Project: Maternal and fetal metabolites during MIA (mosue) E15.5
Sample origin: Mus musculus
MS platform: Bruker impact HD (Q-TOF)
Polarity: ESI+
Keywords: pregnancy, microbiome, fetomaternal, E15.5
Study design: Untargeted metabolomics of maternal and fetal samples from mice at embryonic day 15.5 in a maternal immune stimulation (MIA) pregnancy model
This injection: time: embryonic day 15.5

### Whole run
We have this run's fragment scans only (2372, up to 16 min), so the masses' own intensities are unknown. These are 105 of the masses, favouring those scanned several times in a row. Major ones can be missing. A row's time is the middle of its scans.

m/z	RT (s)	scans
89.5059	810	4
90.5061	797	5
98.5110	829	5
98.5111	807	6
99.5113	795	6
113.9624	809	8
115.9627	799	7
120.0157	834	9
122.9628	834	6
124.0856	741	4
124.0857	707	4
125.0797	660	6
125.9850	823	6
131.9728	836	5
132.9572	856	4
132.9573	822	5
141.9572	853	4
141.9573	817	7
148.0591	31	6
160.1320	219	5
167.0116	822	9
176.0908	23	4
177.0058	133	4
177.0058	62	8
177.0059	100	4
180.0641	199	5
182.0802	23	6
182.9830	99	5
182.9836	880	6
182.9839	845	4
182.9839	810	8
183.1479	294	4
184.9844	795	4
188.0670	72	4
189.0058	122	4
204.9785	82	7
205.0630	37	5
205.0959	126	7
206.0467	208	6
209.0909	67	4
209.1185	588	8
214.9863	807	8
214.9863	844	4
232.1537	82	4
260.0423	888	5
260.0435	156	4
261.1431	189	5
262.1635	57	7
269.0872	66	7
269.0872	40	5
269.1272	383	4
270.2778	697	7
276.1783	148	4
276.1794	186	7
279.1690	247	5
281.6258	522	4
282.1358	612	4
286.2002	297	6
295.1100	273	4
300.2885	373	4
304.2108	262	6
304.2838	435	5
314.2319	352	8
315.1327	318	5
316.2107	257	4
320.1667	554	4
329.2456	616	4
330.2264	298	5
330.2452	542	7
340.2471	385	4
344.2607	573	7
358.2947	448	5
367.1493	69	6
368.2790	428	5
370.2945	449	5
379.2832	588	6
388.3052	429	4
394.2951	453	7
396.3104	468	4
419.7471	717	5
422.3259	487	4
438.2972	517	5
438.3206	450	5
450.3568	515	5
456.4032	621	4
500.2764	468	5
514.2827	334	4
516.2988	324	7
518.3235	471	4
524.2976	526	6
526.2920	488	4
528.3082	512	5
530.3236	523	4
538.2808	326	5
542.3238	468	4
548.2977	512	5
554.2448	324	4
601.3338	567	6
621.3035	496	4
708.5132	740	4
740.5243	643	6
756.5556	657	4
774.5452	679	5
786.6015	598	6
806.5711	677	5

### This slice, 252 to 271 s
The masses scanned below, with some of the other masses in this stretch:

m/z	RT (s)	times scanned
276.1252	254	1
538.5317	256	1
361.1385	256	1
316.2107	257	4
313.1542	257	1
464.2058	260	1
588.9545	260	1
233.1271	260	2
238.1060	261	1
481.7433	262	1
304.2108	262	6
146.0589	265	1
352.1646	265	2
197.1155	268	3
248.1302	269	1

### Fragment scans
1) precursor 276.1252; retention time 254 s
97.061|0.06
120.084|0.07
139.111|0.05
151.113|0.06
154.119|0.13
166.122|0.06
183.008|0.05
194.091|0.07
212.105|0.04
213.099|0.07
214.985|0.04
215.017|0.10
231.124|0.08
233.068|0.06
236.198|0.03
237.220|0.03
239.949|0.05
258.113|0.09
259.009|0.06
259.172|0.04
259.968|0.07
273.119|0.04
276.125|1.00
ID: Neutral losses: H2O to 258.113. By mass alone: 166.122 C10H16NO+.

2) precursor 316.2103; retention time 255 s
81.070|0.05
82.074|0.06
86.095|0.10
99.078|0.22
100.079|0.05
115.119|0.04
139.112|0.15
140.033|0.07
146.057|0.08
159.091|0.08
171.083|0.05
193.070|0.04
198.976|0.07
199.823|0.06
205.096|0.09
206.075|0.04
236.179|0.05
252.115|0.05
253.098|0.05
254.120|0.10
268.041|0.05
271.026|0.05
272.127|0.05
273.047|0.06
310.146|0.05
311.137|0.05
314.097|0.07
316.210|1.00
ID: Ion formula probably C16H30NO5+.

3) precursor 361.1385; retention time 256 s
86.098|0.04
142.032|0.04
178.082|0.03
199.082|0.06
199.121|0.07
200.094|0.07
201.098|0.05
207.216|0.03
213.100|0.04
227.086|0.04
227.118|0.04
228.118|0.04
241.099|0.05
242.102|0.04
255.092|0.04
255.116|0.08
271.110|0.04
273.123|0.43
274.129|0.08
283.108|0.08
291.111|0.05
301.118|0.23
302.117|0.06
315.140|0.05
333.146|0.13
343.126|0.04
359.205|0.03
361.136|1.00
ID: Neutral losses: H2O to 343.126, C2H4O2 to 301.118. Peaks explained: 301.118 C16H17N2O4+, 273.123 C15H17N2O3+. Likely formula C18H20N2O6 ([M+H]+, ion C18H21N2O6+).
Structure candidates for C18H20N2O6 [M+H]+, most likely first:
CC1=C(CCC(=O)O)C(=Cc2[nH]c(C=O)c(C)c2CCC(=O)O)NC1=O (in silico), p=9%
Cc1c(-c2[nH]c(C=O)c(CCC(=O)O)c2C)[nH]c(C=O)c1CCC(=O)O (in silico), p=3%
Cc1c(C=O)[nH]c(-c2[nH]c(C=O)c(C)c2CCC(=O)O)c1CCC(=O)O (in silico), p=3%
other, p=85%

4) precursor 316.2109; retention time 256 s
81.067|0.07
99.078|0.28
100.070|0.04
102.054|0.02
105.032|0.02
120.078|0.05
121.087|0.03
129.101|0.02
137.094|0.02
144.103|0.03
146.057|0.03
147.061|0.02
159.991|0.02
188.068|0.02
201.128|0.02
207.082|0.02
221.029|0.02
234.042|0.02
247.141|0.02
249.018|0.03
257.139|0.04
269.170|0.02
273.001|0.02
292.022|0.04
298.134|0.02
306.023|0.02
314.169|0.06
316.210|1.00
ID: Assigned ions: 137.094 C9H13O+, 99.078 C6H11O+. Ion formula probably C16H30NO5+.

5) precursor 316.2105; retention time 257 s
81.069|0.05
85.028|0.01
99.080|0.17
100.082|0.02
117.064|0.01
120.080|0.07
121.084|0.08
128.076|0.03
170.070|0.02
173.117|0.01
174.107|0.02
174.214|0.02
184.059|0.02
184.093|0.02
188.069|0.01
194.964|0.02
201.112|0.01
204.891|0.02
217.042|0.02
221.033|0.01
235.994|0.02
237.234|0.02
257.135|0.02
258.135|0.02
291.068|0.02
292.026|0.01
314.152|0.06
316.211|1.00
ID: Neutral losses: C3H9N to 257.135. Ion formula probably C16H30NO5+.

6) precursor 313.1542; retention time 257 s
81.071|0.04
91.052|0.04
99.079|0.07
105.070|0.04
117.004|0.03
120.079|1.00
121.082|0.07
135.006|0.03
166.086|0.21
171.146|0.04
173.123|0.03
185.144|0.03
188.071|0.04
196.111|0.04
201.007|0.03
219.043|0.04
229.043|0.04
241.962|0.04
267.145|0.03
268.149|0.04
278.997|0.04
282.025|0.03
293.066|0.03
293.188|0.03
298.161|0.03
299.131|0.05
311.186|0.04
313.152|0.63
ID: Peaks explained: 166.086 C9H12NO2+, 120.079 C8H10N+, 105.070 C8H9+, 99.079 C6H11O+, 91.052 C7H7+. Likely formula C18H20N2O3 ([M+H]+, ion C18H21N2O3+).
Structure candidates for C18H20N2O3 [M+H]+, most likely first:
Phe-Phe, NC(Cc1ccccc1)C(=O)NC(Cc1ccccc1)C(=O)O, p=35%
Cc1ccc(NC(=O)NC(Cc2ccccc2)C(=O)O)cc1C, p=5%
other, p=60%

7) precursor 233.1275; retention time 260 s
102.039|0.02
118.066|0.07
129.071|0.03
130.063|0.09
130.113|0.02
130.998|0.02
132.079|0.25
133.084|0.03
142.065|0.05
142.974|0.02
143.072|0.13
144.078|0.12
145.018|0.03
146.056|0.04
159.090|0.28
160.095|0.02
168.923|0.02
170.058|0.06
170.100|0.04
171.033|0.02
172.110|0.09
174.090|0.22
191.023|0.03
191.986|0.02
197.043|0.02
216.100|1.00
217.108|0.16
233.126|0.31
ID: [M+H]+, C13H16N2O2, CCOC(=O)C(N)Cc1c[nH]c2ccccc12, Tryptophan ethyl ester [level 2]

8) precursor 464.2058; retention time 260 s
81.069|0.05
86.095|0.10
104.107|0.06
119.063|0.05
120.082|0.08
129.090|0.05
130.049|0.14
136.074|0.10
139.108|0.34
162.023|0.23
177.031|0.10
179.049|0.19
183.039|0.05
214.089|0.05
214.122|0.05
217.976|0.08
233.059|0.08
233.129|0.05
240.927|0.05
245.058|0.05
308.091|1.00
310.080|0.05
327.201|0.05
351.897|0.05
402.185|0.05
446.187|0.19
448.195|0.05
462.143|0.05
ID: Tentatively 4-hydroxynonenal glutathione, CCCCCC(O)C(CC=O)SCC(NC(=O)CCC(N)C(=O)O)C(=O)NCC(=O)O or a related isomer (C19H33N3O8S, [M+H]+).
Structure candidates for C19H33N3O8S [M+H]+, most likely first:
4-hydroxynonenal glutathione, CCCCCC(O)C(CC=O)SCC(NC(=O)CCC(N)C(=O)O)C(=O)NCC(=O)O, p=32%
GSHNA, CCCCCC1OC(O)CC1SCC(NC(=O)CCC(N)C(=O)O)C(=O)NCC(=O)O, p=30%
other, p=38%

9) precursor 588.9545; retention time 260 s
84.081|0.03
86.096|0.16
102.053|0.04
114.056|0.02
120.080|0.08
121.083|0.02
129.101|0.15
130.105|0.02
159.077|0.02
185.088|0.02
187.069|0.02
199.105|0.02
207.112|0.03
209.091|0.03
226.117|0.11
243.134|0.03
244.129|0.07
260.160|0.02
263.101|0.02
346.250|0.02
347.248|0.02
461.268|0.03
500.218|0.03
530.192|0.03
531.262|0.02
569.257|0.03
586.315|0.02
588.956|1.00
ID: By mass alone: 120.080 C8H10N+, 102.053 C4H8NO2+, 86.096 C5H12N+, 84.081 C5H10N+. Commonly read as 120.080 (phenylalanine immonium), 86.096 (leucine or isoleucine immonium), 84.081 (lysine or pipecolate immonium), though other structures fit.

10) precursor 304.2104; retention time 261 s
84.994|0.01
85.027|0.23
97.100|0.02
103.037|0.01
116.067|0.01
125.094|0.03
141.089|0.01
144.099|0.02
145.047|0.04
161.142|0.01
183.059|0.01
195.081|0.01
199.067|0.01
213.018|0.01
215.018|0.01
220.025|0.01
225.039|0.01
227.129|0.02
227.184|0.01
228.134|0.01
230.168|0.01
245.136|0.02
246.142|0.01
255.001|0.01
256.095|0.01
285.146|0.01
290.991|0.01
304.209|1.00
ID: The ion is C15H30NO5+. A better scan would help confirm this.

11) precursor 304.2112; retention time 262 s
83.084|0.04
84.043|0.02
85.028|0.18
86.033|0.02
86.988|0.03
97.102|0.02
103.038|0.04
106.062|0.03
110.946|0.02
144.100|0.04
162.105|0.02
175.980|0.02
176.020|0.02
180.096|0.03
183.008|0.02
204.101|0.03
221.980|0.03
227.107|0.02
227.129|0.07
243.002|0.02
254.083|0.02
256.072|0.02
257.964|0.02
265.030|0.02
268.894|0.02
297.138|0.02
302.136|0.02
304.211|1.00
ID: [M+H]+ of CAR 8:0;O, C15H29NO5 (rule-based lipid annotation). Only the carbons, unsaturation and extra oxygens of the chain are known.

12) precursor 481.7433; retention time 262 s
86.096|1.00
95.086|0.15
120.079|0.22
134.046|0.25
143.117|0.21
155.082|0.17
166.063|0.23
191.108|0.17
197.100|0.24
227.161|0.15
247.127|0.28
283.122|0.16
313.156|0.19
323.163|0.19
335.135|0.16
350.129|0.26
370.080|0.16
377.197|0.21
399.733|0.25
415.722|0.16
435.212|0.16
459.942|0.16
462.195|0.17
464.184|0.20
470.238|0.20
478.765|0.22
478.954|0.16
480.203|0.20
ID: By mass alone: 95.086 C7H11+, 86.096 C5H12N+. Commonly read as 86.096 (leucine or isoleucine immonium), though other structures fit.

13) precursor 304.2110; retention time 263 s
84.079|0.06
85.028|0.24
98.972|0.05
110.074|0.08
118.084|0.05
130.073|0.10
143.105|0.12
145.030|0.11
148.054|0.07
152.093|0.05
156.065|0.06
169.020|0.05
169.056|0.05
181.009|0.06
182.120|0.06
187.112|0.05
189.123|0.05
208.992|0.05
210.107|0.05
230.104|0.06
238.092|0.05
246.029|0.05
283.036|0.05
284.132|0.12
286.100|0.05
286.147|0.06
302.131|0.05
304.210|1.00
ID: The ion is C15H30NO5+. A better scan would help confirm this.

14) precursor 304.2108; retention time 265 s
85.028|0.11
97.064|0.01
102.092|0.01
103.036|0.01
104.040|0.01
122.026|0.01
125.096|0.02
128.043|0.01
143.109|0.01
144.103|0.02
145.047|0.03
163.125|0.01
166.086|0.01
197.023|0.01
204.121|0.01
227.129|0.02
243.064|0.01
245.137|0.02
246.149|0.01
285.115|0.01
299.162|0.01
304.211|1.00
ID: Neutral losses: C3H9N to 245.137. The ion is C15H30NO5+. A better scan would help confirm this.

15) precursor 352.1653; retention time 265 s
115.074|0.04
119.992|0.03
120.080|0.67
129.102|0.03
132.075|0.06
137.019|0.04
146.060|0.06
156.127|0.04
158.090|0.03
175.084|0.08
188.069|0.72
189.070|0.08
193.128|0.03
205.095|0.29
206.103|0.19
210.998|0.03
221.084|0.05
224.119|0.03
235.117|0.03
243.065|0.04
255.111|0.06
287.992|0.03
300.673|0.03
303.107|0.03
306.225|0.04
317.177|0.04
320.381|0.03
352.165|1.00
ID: Characteristic ions: 120.080 phenylalanine immonium. C20H21N3O3, [M+H]+: H-phe-trp-oh or an isomer (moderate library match). c1cccc2[nH]cc(CC(NC(=O)C(N)Cc3ccccc3)C(=O)O)c12

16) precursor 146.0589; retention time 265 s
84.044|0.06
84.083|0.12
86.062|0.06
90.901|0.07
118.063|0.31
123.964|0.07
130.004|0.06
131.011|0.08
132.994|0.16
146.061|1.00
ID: Neutral losses: CO to 118.063. By mass alone: 84.044 C4H6NO+. Commonly read as 84.044 (glutamate or glutamine fragment), though other structures fit.

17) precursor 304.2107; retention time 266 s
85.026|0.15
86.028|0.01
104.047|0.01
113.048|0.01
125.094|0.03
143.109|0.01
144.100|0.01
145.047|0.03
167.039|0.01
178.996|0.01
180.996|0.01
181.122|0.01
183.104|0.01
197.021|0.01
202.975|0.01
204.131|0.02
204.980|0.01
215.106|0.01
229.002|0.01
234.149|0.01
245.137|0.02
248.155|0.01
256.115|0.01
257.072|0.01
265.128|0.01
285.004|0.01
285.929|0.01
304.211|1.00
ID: Fragments are those of a acylcarnitine. Mass fits CAR 8:0;O, C15H29NO5, as [M+H]+.

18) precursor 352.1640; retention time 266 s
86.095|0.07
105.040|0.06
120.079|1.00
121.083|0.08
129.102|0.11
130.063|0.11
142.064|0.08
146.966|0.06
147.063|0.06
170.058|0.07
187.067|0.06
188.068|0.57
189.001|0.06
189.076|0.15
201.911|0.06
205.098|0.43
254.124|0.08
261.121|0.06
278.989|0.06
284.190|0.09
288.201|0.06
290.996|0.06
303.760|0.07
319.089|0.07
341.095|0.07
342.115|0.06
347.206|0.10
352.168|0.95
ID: By mass alone: 142.064 C10H8N+, 129.102 C6H13N2O+, 86.095 C5H12N+.

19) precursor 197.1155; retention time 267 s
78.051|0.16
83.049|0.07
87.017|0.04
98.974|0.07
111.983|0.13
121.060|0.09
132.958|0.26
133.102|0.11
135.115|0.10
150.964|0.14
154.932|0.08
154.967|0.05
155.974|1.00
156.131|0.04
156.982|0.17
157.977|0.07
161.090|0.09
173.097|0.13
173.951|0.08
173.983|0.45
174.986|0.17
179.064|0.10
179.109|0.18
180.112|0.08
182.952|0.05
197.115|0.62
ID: The ion is C11H17O3+. Some main peaks are unassigned, so the spectrum may be mixed.

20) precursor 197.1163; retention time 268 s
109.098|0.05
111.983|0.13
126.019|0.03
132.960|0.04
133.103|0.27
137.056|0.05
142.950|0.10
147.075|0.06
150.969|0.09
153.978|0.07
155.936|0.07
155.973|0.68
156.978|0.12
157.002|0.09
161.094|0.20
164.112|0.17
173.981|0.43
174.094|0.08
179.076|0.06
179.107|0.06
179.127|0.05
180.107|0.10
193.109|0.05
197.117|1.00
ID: Neutral losses: 2 H2O to 161.094. Likely formula C11H16O3 ([M+H]+, ion C11H17O3+). Some main peaks are unassigned, so the spectrum may be mixed.

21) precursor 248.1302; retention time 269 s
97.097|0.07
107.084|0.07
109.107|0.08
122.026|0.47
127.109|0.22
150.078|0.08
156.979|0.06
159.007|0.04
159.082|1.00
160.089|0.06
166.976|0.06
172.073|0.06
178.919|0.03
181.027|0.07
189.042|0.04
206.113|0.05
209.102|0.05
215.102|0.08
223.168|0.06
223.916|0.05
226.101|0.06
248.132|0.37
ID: Candidate ion formulas, none certain: C11H22NO3S+, score 0.09.

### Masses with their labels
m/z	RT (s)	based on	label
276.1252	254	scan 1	unknown
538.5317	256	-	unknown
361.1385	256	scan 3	probably C18H20N2O6 [M+H]+
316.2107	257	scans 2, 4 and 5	tentatively C16H30NO5+
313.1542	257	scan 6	probably C18H20N2O3 [M+H]+
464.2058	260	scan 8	tentatively 4-hydroxynonenal glutathione or an isomer, C19H33N3O8S [M+H]+
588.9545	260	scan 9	unknown
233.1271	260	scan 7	putatively Tryptophan ethyl ester, C13H16N2O2 [M+H]+
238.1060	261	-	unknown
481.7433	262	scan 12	unknown
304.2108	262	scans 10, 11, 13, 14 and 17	CAR 8:0;O, C15H29NO5 [M+H]+
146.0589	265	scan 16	unknown
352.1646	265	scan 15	tentatively H-phe-trp-oh or an isomer, C20H21N3O3 [M+H]+
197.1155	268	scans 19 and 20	probably C11H16O3 [M+H]+ (the spectrum may be mixed)
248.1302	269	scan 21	unknown